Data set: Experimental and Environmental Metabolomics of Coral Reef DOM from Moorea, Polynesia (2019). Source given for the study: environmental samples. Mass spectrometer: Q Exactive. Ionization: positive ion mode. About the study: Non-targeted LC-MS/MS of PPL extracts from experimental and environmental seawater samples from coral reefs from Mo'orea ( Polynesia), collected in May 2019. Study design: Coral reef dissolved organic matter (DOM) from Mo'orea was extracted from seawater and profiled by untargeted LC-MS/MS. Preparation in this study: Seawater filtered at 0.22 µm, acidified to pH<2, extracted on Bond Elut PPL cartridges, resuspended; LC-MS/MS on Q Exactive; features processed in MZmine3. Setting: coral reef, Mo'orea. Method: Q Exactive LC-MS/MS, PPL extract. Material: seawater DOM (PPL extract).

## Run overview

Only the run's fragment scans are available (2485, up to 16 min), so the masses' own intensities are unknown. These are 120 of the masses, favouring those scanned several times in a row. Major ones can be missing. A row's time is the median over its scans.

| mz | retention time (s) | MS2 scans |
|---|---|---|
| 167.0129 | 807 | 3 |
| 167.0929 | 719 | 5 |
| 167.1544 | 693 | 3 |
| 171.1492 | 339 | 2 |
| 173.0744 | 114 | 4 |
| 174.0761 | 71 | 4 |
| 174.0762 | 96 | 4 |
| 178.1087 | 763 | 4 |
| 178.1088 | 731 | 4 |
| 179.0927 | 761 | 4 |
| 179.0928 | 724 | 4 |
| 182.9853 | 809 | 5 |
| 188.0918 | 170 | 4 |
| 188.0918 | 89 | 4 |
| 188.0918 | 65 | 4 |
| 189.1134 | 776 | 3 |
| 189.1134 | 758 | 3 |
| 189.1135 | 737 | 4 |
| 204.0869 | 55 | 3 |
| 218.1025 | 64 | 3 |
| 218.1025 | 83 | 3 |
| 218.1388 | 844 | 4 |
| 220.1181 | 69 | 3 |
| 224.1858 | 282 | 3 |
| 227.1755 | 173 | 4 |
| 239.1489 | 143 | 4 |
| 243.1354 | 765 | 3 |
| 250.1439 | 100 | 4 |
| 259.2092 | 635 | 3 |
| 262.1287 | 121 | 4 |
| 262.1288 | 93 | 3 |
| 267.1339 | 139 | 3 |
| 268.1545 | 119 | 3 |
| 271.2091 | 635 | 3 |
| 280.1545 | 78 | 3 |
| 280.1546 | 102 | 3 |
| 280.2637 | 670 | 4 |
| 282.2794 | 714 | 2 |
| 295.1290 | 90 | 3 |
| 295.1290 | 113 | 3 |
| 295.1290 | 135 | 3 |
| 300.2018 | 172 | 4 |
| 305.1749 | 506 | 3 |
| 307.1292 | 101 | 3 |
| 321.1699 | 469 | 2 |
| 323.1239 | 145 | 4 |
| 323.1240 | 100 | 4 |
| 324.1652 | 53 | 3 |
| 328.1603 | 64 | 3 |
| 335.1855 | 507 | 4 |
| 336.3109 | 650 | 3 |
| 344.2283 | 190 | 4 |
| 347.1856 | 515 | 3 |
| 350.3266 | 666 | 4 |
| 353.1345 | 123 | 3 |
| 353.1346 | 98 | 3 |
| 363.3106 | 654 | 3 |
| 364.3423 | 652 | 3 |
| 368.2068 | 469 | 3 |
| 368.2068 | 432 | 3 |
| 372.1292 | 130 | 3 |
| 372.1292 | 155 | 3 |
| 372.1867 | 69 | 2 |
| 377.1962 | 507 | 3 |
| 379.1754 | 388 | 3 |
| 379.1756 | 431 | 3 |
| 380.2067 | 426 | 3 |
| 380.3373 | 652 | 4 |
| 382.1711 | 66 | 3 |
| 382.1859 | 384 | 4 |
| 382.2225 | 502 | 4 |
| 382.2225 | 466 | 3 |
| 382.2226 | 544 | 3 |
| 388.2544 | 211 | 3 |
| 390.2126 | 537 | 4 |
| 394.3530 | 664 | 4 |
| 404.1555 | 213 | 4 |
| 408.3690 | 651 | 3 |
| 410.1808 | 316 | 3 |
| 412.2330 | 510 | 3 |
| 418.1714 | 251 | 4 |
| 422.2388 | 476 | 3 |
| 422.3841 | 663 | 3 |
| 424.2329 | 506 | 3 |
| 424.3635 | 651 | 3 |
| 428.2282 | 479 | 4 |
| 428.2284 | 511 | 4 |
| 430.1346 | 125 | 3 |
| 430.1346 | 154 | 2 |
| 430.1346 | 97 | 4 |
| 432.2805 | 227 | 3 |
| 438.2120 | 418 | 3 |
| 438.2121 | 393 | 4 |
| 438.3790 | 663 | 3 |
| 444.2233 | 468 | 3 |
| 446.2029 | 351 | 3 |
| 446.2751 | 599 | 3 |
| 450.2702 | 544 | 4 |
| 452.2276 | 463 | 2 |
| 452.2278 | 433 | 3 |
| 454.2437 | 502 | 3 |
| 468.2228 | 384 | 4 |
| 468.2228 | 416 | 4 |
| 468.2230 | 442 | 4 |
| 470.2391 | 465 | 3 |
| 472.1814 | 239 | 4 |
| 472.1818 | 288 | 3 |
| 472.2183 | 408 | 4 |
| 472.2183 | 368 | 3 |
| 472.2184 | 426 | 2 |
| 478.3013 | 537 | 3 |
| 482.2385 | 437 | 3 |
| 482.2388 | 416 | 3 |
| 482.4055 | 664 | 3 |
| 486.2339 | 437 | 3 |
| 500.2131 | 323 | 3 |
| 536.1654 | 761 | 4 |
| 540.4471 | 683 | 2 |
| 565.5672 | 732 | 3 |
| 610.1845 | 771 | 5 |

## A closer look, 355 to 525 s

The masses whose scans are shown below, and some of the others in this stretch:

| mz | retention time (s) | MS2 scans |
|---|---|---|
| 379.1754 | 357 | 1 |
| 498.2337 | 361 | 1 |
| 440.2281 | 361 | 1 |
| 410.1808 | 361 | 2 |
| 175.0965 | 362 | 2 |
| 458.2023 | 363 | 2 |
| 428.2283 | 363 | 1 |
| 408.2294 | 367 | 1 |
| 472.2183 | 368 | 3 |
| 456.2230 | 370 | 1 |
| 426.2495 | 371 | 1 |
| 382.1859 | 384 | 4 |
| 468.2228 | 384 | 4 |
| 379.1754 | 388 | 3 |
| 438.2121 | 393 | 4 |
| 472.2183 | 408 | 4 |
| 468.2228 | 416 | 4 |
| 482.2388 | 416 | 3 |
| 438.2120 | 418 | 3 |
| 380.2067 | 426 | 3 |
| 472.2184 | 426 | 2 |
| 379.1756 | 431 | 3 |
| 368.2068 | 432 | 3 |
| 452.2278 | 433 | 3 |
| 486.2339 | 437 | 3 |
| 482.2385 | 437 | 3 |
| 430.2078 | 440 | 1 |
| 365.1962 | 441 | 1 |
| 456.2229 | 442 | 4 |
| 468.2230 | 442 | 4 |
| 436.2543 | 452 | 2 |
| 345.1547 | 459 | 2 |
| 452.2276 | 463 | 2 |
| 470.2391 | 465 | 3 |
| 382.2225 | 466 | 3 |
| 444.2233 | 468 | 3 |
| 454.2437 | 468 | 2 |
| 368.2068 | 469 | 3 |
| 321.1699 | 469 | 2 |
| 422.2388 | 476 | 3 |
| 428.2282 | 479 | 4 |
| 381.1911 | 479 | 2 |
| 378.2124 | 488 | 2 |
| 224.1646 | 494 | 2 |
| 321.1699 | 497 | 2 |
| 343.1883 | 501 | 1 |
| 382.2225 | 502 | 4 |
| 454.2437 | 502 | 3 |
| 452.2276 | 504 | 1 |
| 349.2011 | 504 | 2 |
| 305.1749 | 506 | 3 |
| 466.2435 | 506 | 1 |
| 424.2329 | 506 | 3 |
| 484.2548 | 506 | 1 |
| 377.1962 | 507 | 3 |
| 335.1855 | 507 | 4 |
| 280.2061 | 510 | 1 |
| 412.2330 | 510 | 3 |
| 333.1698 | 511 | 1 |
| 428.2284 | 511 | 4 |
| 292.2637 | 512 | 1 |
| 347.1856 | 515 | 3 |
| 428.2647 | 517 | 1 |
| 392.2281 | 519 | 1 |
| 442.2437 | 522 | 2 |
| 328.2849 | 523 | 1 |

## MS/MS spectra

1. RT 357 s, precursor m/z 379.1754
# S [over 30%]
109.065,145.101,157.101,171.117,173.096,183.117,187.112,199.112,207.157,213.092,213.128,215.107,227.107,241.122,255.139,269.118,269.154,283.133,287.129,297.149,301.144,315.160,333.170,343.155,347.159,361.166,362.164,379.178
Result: C20H27O7+; most likely C20H26O7 as [M+H]+. No structure assigned. Confidence 0.90.
Peaks:
- 379.178 = precursor
- 361.166 = C20H25O6+ (H2O lost)
- 343.155 = C20H23O5+ (2 H2O lost)
- 333.170 = C19H25O5+ (CH2O2 lost)
- 315.160 = C19H23O4+ (CH2O2 + H2O lost)
- 301.144 = C18H21O4+ (C2H6O3 lost)
- 297.149 = C19H21O3+
- 283.133 = C18H19O3+
- 269.154 = C18H21O2+
- 269.118 = C17H17O3+
- 255.139 = C17H19O2+
- 241.122 = C16H17O2+
- 227.107 = C15H15O2+
- 215.107 = C14H15O2+
- 213.128 = C15H17O+
- 213.092 = C14H13O2+
- 199.112 = C14H15O+
- 187.112 = C13H15O+
- 183.117 = C14H15+
- 173.096 = C12H13O+
- 171.117 = C13H15+
- 157.101 = C12H13+
- 145.101 = C11H13+
- 109.065 = C7H9O+

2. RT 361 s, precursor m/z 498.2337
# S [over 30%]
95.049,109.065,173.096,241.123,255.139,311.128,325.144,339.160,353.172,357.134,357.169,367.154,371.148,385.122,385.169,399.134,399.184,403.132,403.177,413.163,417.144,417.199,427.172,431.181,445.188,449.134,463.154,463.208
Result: Composition C24H36NO10+; not identified further.

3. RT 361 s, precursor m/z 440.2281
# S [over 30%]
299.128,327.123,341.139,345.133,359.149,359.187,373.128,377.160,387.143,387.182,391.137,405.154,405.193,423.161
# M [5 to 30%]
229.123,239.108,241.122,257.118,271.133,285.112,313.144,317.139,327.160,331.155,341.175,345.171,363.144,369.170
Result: C22H34NO8+; most likely C22H30O8 as [M+NH4]+. No structure assigned. Confidence 0.92.
Peaks:
- 387.182 = C22H27O6+ (2 H2O + NH3 lost)
- 377.160 = C20H25O7+
- 369.170 = C22H25O5+
- 363.144 = C19H23O7+
- 359.187 = C21H27O5+
- 359.149 = C20H23O6+
- 345.171 = C20H25O5+
- 345.133 = C19H21O6+
- 341.175 = C21H25O4+
- 341.139 = C20H21O5+
- 331.155 = C19H23O5+
- 327.160 = C20H23O4+
- 327.123 = C19H19O5+
- 313.144 = C19H21O4+
- 241.122 = C16H17O2+
- 239.108 = C16H15O2+
- 229.123 = C15H17O2+

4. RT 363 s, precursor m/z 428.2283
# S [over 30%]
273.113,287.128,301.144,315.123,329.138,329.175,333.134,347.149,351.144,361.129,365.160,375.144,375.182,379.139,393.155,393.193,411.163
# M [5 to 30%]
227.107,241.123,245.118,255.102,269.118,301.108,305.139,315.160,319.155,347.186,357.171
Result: C21H34NO8+; most likely C21H30O8 as [M+NH4]+. No structure assigned. Confidence 0.96.
Peaks:
- 375.182 = C21H27O6+ (2 H2O + NH3 lost)
- 365.160 = C19H25O7+
- 357.171 = C21H25O5+
- 351.144 = C18H23O7+
- 347.186 = C20H27O5+
- 347.149 = C19H23O6+
- 333.134 = C18H21O6+
- 329.175 = C20H25O4+
- 329.138 = C19H21O5+
- 319.155 = C18H23O5+
- 315.160 = C19H23O4+
- 315.123 = C18H19O5+
- 301.144 = C18H21O4+
- 227.107 = C15H15O2+

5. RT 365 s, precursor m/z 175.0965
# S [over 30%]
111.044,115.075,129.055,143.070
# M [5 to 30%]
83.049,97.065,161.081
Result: [M+H]+ of C8H14O4, probably Dimethyl adipate, COC(=O)CCCCC(=O)OC. Confidence 0.75.
Ranked candidates for C8H14O4 [M+H]+:
- Dimethyl adipate, COC(=O)CCCCC(=O)OC, p=75%
- something else, p=25%
Peaks:
- 161.081 = C7H13O4+ (CH2 lost)
- 143.070 = C7H11O3+ (CH4O lost)
- 129.055 = C6H9O3+ (C2H6O lost)
- 115.075 = C6H11O2+ (*CCCCC(=O)OC)
- 111.044 = C6H7O2+
- 97.065 = C6H9O+ (C2H6O3 lost)
- 83.049 = C5H7O+ (C3H8O3 lost)

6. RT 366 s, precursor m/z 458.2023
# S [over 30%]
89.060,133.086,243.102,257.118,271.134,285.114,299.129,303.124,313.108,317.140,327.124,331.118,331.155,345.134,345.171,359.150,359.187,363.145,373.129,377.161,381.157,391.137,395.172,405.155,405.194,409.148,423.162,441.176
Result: C21H32NO10+; most likely C21H28O10 as [M+NH4]+. No structure assigned. Confidence 0.97.
Peaks:
- 441.176 = C21H29O10+ (NH3 lost)
- 405.155 = C21H25O8+ (2 H2O + NH3 lost)
- 377.161 = C20H25O7+
- 373.129 = C20H21O7+
- 363.145 = C19H23O7+
- 359.150 = C20H23O6+
- 345.134 = C19H21O6+
- 331.155 = C19H23O5+
- 331.118 = C18H19O6+
- 327.124 = C19H19O5+
- 313.108 = C18H17O5+
- 299.129 = C18H19O4+
- 243.102 = C15H15O3+
- 133.086 = C6H13O3+
- 89.060 = C4H9O2+

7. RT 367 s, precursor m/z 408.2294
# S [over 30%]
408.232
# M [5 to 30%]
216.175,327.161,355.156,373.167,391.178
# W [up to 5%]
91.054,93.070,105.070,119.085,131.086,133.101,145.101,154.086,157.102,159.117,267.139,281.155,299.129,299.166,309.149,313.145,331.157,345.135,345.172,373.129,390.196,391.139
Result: Small ions: 159.117 C12H15+, 157.102 C12H13+, 154.086 C8H12NO2+, 145.101 C11H13+, 133.101 C10H13+, 131.086 C10H11+, 119.085 C9H11+, 105.070 C8H9+, 93.070 C7H9+, 91.054 C7H7+. Often a marker: 91.054 (benzyl or tropylium); isomers are possible. Formula: undetermined. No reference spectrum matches.

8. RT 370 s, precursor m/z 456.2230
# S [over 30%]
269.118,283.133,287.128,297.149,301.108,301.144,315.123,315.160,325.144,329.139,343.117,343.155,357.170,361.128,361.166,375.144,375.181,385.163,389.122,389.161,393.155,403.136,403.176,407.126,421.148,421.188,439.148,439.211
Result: C22H34NO9+; most likely C22H30O9 as [M+NH4]+. No structure assigned. Confidence 0.98.
Peaks:
- 403.176 = C22H27O7+ (2 H2O + NH3 lost)
- 393.155 = C20H25O8+
- 389.161 = C21H25O7+
- 375.181 = C21H27O6+
- 375.144 = C20H23O7+
- 361.166 = C20H25O6+
- 361.128 = C19H21O7+
- 357.170 = C21H25O5+
- 343.155 = C20H23O5+
- 343.117 = C19H19O6+
- 329.139 = C19H21O5+
- 325.144 = C20H21O4+
- 315.160 = C19H23O4+
- 297.149 = C19H21O3+

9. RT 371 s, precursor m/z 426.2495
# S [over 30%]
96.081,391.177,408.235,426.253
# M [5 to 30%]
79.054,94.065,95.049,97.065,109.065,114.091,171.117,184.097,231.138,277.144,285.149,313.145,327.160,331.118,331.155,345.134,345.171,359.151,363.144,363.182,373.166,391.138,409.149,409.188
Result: Best ion formula, uncertain: C22H36NO7+. A better scan would help confirm this. Confidence 0.73.
Peaks:
- 426.253 = precursor
- 345.171 = C20H25O5+
- 331.155 = C19H23O5+
- 327.160 = C20H23O4+
- 313.145 = C19H21O4+
- 277.144 = C16H21O4+
- 231.138 = C15H19O2+
- 184.097 = C9H14NO3+
- 171.117 = C13H15+
- 114.091 = C6H12NO+
- 109.065 = C7H9O+
- 97.065 = C6H9O+
- 96.081 = C6H10N+
- 95.049 = C6H7O+
- 94.065 = C6H8N+
- 79.054 = C6H7+

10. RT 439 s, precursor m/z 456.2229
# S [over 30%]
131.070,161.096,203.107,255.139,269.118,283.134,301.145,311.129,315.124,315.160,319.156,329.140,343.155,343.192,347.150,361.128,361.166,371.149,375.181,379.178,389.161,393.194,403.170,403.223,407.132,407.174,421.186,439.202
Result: C22H34NO9+; most likely C22H30O9 as [M+NH4]+. No structure assigned. Confidence 0.96.
Peaks:
- 421.186 = C22H29O8+ (H2O + NH3 lost)
- 375.181 = C21H27O6+
- 371.149 = C21H23O6+
- 361.166 = C20H25O6+
- 361.128 = C19H21O7+
- 347.150 = C19H23O6+
- 343.155 = C20H23O5+
- 315.160 = C19H23O4+
- 311.129 = C19H19O4+
- 203.107 = C13H15O2+
- 161.096 = C11H13O+
- 131.070 = C6H11O3+

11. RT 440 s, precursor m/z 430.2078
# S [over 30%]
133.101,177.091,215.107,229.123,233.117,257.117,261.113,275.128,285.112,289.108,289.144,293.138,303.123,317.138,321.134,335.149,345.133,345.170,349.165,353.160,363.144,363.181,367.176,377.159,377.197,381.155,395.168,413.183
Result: C20H32NO9+; most likely C20H28O9 as [M+NH4]+. No structure assigned. Confidence 0.94.
Peaks:
- 381.155 = C19H25O8+
- 377.159 = C20H25O7+ (2 H2O + NH3 lost)
- 367.176 = C19H27O7+ (CH5NO2 lost)
- 363.144 = C19H23O7+
- 353.160 = C18H25O7+ (C2H7NO2 lost)
- 349.165 = C19H25O6+
- 345.133 = C19H21O6+
- 335.149 = C18H23O6+
- 321.134 = C17H21O6+
- 317.138 = C18H21O5+
- 303.123 = C17H19O5+
- 293.138 = C16H21O5+
- 289.144 = C17H21O4+
- 285.112 = C17H17O4+
- 233.117 = C14H17O3+
- 229.123 = C15H17O2+
- 215.107 = C14H15O2+
- 177.091 = C11H13O2+
- 133.101 = C10H13+

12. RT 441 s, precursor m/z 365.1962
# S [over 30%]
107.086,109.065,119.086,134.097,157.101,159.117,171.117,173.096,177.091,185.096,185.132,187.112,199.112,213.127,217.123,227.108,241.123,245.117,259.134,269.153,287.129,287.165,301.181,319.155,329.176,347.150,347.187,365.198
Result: Composition C20H29O6+; not identified further. Confidence 1.00.
Peaks:
- 365.198 = precursor
- 347.187 = C20H27O5+ (H2O lost)
- 329.176 = C20H25O4+ (2 H2O lost)
- 319.155 = C18H23O5+ (C2H6O lost)
- 287.165 = C18H23O3+ (C2H6O3 lost)
- 287.129 = C17H19O4+
- 269.153 = C18H21O2+
- 259.134 = C16H19O3+
- 245.117 = C15H17O3+
- 217.123 = C14H17O2+
- 213.127 = C15H17O+
- 199.112 = C14H15O+
- 187.112 = C13H15O+
- 185.132 = C14H17+
- 185.096 = C13H13O+
- 177.091 = C11H13O2+
- 173.096 = C12H13O+
- 171.117 = C13H15+
- 159.117 = C12H15+
- 157.101 = C12H13+
- 119.086 = C9H11+
- 109.065 = C7H9O+
- 107.086 = C8H11+

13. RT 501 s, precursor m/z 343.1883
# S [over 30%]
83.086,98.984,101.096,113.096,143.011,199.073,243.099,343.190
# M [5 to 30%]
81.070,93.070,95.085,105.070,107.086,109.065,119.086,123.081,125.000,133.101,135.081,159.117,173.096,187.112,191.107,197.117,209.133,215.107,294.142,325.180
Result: Formula candidates: C14H32O7P+, score 0.69; C19H28NaO4+, score 0.25. The first would be C14H31O7P as [M+H]+. Under C14H32O7P+: fragment formulas: 243.099 C8H20O6P+, 199.073 C6H16O5P+, 197.117 C11H17O3+, 191.107 C12H15O2+, 187.112 C13H15O+, 173.096 C12H13O+, 159.117 C12H15+, 143.011 C2H8O5P+, 135.081 C9H11O+, 133.101 C10H13+, 125.000 C2H6O4P+, 123.081 C8H11O+, 119.086 C9H11+, 113.096 C7H13O+, 109.065 C7H9O+, 107.086 C8H11+, 105.070 C8H9+, 101.096 C6H13O+, 98.984 H4O4P+, 95.085 C7H11+, 93.070 C7H9+, 83.086 C6H11+, 81.070 C6H9+. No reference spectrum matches.

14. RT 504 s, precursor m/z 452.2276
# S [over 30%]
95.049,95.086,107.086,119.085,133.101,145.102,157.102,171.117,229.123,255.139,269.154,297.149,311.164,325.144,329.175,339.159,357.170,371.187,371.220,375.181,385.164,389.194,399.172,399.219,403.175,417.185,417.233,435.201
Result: C23H34NO8+; most likely C23H30O8 as [M+NH4]+. No structure assigned. Confidence 0.97.
Peaks:
- 435.201 = C23H31O8+ (NH3 lost)
- 403.175 = C22H27O7+
- 385.164 = C22H25O6+
- 375.181 = C21H27O6+ (C2H7NO2 lost)
- 357.170 = C21H25O5+
- 339.159 = C21H23O4+
- 329.175 = C20H25O4+
- 325.144 = C20H21O4+
- 311.164 = C20H23O3+
- 269.154 = C18H21O2+
- 229.123 = C15H17O2+
- 171.117 = C13H15+
- 157.102 = C12H13+
- 145.102 = C11H13+
- 133.101 = C10H13+
- 119.085 = C9H11+
- 107.086 = C8H11+
- 95.086 = C7H11+
- 95.049 = C6H7O+

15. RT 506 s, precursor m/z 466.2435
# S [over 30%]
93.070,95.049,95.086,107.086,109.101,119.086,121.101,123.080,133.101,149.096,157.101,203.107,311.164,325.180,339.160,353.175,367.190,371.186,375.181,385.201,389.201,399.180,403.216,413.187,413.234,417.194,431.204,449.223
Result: C24H36NO8+; most likely C24H32O8 as [M+NH4]+. No structure assigned. Confidence 0.95.
Peaks:
- 399.180 = C23H27O6+
- 385.201 = C23H29O5+
- 375.181 = C21H27O6+ (C3H9NO2 lost)
- 371.186 = C22H27O5+
- 367.190 = C23H27O4+
- 353.175 = C22H25O4+
- 339.160 = C21H23O4+
- 325.180 = C21H25O3+
- 203.107 = C13H15O2+
- 157.101 = C12H13+
- 149.096 = C10H13O+
- 133.101 = C10H13+
- 123.080 = C8H11O+
- 121.101 = C9H13+
- 119.086 = C9H11+
- 109.101 = C8H13+
- 107.086 = C8H11+
- 95.086 = C7H11+
- 95.049 = C6H7O+
- 93.070 = C7H9+

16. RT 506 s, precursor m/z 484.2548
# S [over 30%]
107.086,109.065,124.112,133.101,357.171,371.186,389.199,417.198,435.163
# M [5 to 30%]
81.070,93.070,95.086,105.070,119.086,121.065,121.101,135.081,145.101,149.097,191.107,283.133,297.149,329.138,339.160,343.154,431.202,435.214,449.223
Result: Composition C24H38NO9+; not identified further. A better scan would help confirm this. Confidence 0.97.
Peaks:
- 371.186 = C22H27O5+
- 357.171 = C21H25O5+
- 339.160 = C21H23O4+
- 191.107 = C12H15O2+
- 149.097 = C10H13O+
- 145.101 = C11H13+
- 135.081 = C9H11O+
- 133.101 = C10H13+
- 121.101 = C9H13+
- 121.065 = C8H9O+
- 119.086 = C9H11+
- 109.065 = C7H9O+
- 107.086 = C8H11+
- 105.070 = C8H9+
- 95.086 = C7H11+
- 93.070 = C7H9+
- 81.070 = C6H9+

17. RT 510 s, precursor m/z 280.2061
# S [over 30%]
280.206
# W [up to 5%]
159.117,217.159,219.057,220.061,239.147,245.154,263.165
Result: Best ion formula, uncertain: C20H26N+. A better scan would help confirm this.

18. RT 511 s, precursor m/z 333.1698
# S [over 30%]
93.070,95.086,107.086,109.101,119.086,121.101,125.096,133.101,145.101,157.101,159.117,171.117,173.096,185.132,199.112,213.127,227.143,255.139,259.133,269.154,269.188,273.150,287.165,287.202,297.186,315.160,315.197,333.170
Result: Composition C19H25O5+; not identified further. Confidence 1.00.
Peaks:
- 333.170 = precursor
- 315.160 = C19H23O4+ (H2O lost)
- 287.165 = C18H23O3+ (CH2O2 lost)
- 269.154 = C18H21O2+ (CH2O2 + H2O lost)
- 259.133 = C16H19O3+ (C3H6O2 lost)
- 255.139 = C17H19O2+ (C2H6O3 lost)
- 227.143 = C16H19O+
- 213.127 = C15H17O+
- 199.112 = C14H15O+
- 185.132 = C14H17+
- 173.096 = C12H13O+
- 171.117 = C13H15+
- 159.117 = C12H15+
- 157.101 = C12H13+
- 145.101 = C11H13+
- 133.101 = C10H13+
- 125.096 = C8H13O+
- 121.101 = C9H13+
- 119.086 = C9H11+
- 109.101 = C8H13+
- 107.086 = C8H11+
- 95.086 = C7H11+
- 93.070 = C7H9+

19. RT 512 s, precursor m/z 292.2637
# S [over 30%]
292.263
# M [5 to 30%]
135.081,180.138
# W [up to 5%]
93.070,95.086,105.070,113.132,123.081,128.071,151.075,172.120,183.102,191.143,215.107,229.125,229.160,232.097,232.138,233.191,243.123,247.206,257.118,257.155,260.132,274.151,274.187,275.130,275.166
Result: C19H34NO+; most likely C19H33NO as [M+H]+. No structure assigned. Confidence 0.75.
Peaks:
- 292.263 = precursor
- 247.206 = C17H27O+ (C2H7N lost)
- 233.191 = C16H25O+ (C3H9N lost)
- 191.143 = C13H19O+
- 180.138 = C11H18NO+
- 135.081 = C9H11O+
- 123.081 = C8H11O+
- 113.132 = C8H17+
- 105.070 = C8H9+
- 95.086 = C7H11+
- 93.070 = C7H9+

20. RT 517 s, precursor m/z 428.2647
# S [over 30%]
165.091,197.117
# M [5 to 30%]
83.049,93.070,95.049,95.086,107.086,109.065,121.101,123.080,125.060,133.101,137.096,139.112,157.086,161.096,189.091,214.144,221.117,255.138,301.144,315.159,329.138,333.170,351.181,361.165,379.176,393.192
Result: C22H38NO7+; most likely C22H37NO7 as [M+H]+. No structure assigned. Confidence 0.85.
Peaks:
- 351.181 = C19H27O6+
- 333.170 = C19H25O5+
- 315.159 = C19H23O4+
- 221.117 = C13H17O3+
- 214.144 = C11H20NO3+
- 197.117 = C11H17O3+
- 189.091 = C12H13O2+
- 165.091 = C10H13O2+
- 161.096 = C11H13O+
- 157.086 = C8H13O3+
- 139.112 = C9H15O+
- 137.096 = C9H13O+
- 133.101 = C10H13+
- 125.060 = C7H9O2+
- 123.080 = C8H11O+
- 121.101 = C9H13+
- 109.065 = C7H9O+
- 107.086 = C8H11+
- 95.086 = C7H11+
- 95.049 = C6H7O+
- 93.070 = C7H9+
- 83.049 = C5H7O+

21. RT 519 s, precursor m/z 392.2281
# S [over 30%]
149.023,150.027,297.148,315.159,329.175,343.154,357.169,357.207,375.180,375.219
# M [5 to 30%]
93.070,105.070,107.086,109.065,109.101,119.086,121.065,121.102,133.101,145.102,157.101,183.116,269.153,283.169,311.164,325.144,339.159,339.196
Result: Composition C18H34NO8+; not identified further. A better scan would help confirm this. Much of the strong signal is not assigned to this ion.

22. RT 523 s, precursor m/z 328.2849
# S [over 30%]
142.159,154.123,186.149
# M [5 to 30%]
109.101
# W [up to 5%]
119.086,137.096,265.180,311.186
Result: C19H38NO3+; most likely C19H37NO3 as [M+H]+. No structure assigned. Confidence 0.71.
Peaks:
- 186.149 = C10H20NO2+
- 154.123 = C9H16NO+
- 142.159 = C9H20N+
- 109.101 = C8H13+

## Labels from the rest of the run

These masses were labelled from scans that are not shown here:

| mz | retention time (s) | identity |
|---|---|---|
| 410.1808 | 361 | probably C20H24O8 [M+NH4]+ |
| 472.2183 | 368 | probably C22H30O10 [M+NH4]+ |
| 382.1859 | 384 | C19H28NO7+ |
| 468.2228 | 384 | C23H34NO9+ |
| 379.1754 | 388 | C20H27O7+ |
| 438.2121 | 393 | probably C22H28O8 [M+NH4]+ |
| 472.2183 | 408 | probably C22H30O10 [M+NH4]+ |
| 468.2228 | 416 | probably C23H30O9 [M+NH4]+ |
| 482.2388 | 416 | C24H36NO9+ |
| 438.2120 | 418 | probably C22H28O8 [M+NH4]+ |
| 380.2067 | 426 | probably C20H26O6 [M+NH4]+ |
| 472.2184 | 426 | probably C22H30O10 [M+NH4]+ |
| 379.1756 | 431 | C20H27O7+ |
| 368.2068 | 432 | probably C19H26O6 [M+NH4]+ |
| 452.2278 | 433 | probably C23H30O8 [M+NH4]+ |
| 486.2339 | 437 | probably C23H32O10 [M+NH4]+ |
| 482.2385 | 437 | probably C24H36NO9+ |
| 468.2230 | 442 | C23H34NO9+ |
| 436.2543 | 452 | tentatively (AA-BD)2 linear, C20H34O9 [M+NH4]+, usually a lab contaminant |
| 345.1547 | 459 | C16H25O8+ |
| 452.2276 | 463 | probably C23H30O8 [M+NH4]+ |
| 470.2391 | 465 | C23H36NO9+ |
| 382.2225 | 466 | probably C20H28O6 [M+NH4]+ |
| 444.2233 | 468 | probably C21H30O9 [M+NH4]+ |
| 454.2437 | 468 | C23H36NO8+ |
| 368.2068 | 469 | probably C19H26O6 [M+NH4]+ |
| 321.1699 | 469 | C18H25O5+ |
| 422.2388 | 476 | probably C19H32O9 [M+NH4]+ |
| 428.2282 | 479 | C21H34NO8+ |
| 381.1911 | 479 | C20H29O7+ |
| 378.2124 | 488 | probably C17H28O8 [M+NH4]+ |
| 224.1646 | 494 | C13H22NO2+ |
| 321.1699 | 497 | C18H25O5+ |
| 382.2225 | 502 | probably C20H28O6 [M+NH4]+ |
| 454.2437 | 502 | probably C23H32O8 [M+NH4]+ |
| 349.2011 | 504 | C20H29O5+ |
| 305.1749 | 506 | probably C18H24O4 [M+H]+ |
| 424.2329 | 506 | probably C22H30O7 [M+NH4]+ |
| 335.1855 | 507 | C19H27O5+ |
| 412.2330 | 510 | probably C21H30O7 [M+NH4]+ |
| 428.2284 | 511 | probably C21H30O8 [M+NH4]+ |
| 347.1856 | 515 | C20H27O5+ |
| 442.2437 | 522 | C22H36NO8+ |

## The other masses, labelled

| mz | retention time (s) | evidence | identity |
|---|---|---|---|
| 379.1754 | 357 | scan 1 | probably C20H26O7 [M+H]+ |
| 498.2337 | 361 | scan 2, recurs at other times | probably C24H36NO10+ (perhaps background, or a peak's tail) |
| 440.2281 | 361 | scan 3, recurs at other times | probably C22H30O8 [M+NH4]+ (perhaps background, or a peak's tail) |
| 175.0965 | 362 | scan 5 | likely Dimethyl adipate, C8H14O4 [M+H]+, usually a lab contaminant |
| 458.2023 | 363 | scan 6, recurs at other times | probably C21H28O10 [M+NH4]+ (perhaps background, or a peak's tail) |
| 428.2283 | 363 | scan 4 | probably C21H30O8 [M+NH4]+ |
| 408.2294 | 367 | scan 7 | unknown |
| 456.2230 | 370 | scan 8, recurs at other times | probably C22H30O9 [M+NH4]+ (perhaps background, or a peak's tail) |
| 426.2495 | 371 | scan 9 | tentatively C22H36NO7+ |
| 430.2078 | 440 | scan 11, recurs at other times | probably C20H28O9 [M+NH4]+ (perhaps background, or a peak's tail) |
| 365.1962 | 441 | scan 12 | C20H29O6+ |
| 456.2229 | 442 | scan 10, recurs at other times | probably C22H30O9 [M+NH4]+ (perhaps background, or a peak's tail) |
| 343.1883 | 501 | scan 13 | unknown |
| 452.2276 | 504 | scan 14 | probably C23H30O8 [M+NH4]+ |
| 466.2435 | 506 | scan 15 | probably C24H32O8 [M+NH4]+ |
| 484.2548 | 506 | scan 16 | probably C24H38NO9+ |
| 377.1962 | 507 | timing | probably [M+H-H2O]+ of the molecule that gives 412.2330 (C21H30O7) |
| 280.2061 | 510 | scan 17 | tentatively C20H26N+ |
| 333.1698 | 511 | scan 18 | C19H25O5+ |
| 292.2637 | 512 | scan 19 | probably C19H33NO [M+H]+ |
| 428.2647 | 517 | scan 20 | probably C22H37NO7 [M+H]+ |
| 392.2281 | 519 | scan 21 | probably C18H34NO8+ (the spectrum may be mixed) |
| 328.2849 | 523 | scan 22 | probably C19H37NO3 [M+H]+ |

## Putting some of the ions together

- At 510 s, 2 masses probably come from one molecule, C21H30O7: 412.2330 [M+NH4]+ and 377.1962 [M+H-H2O]+.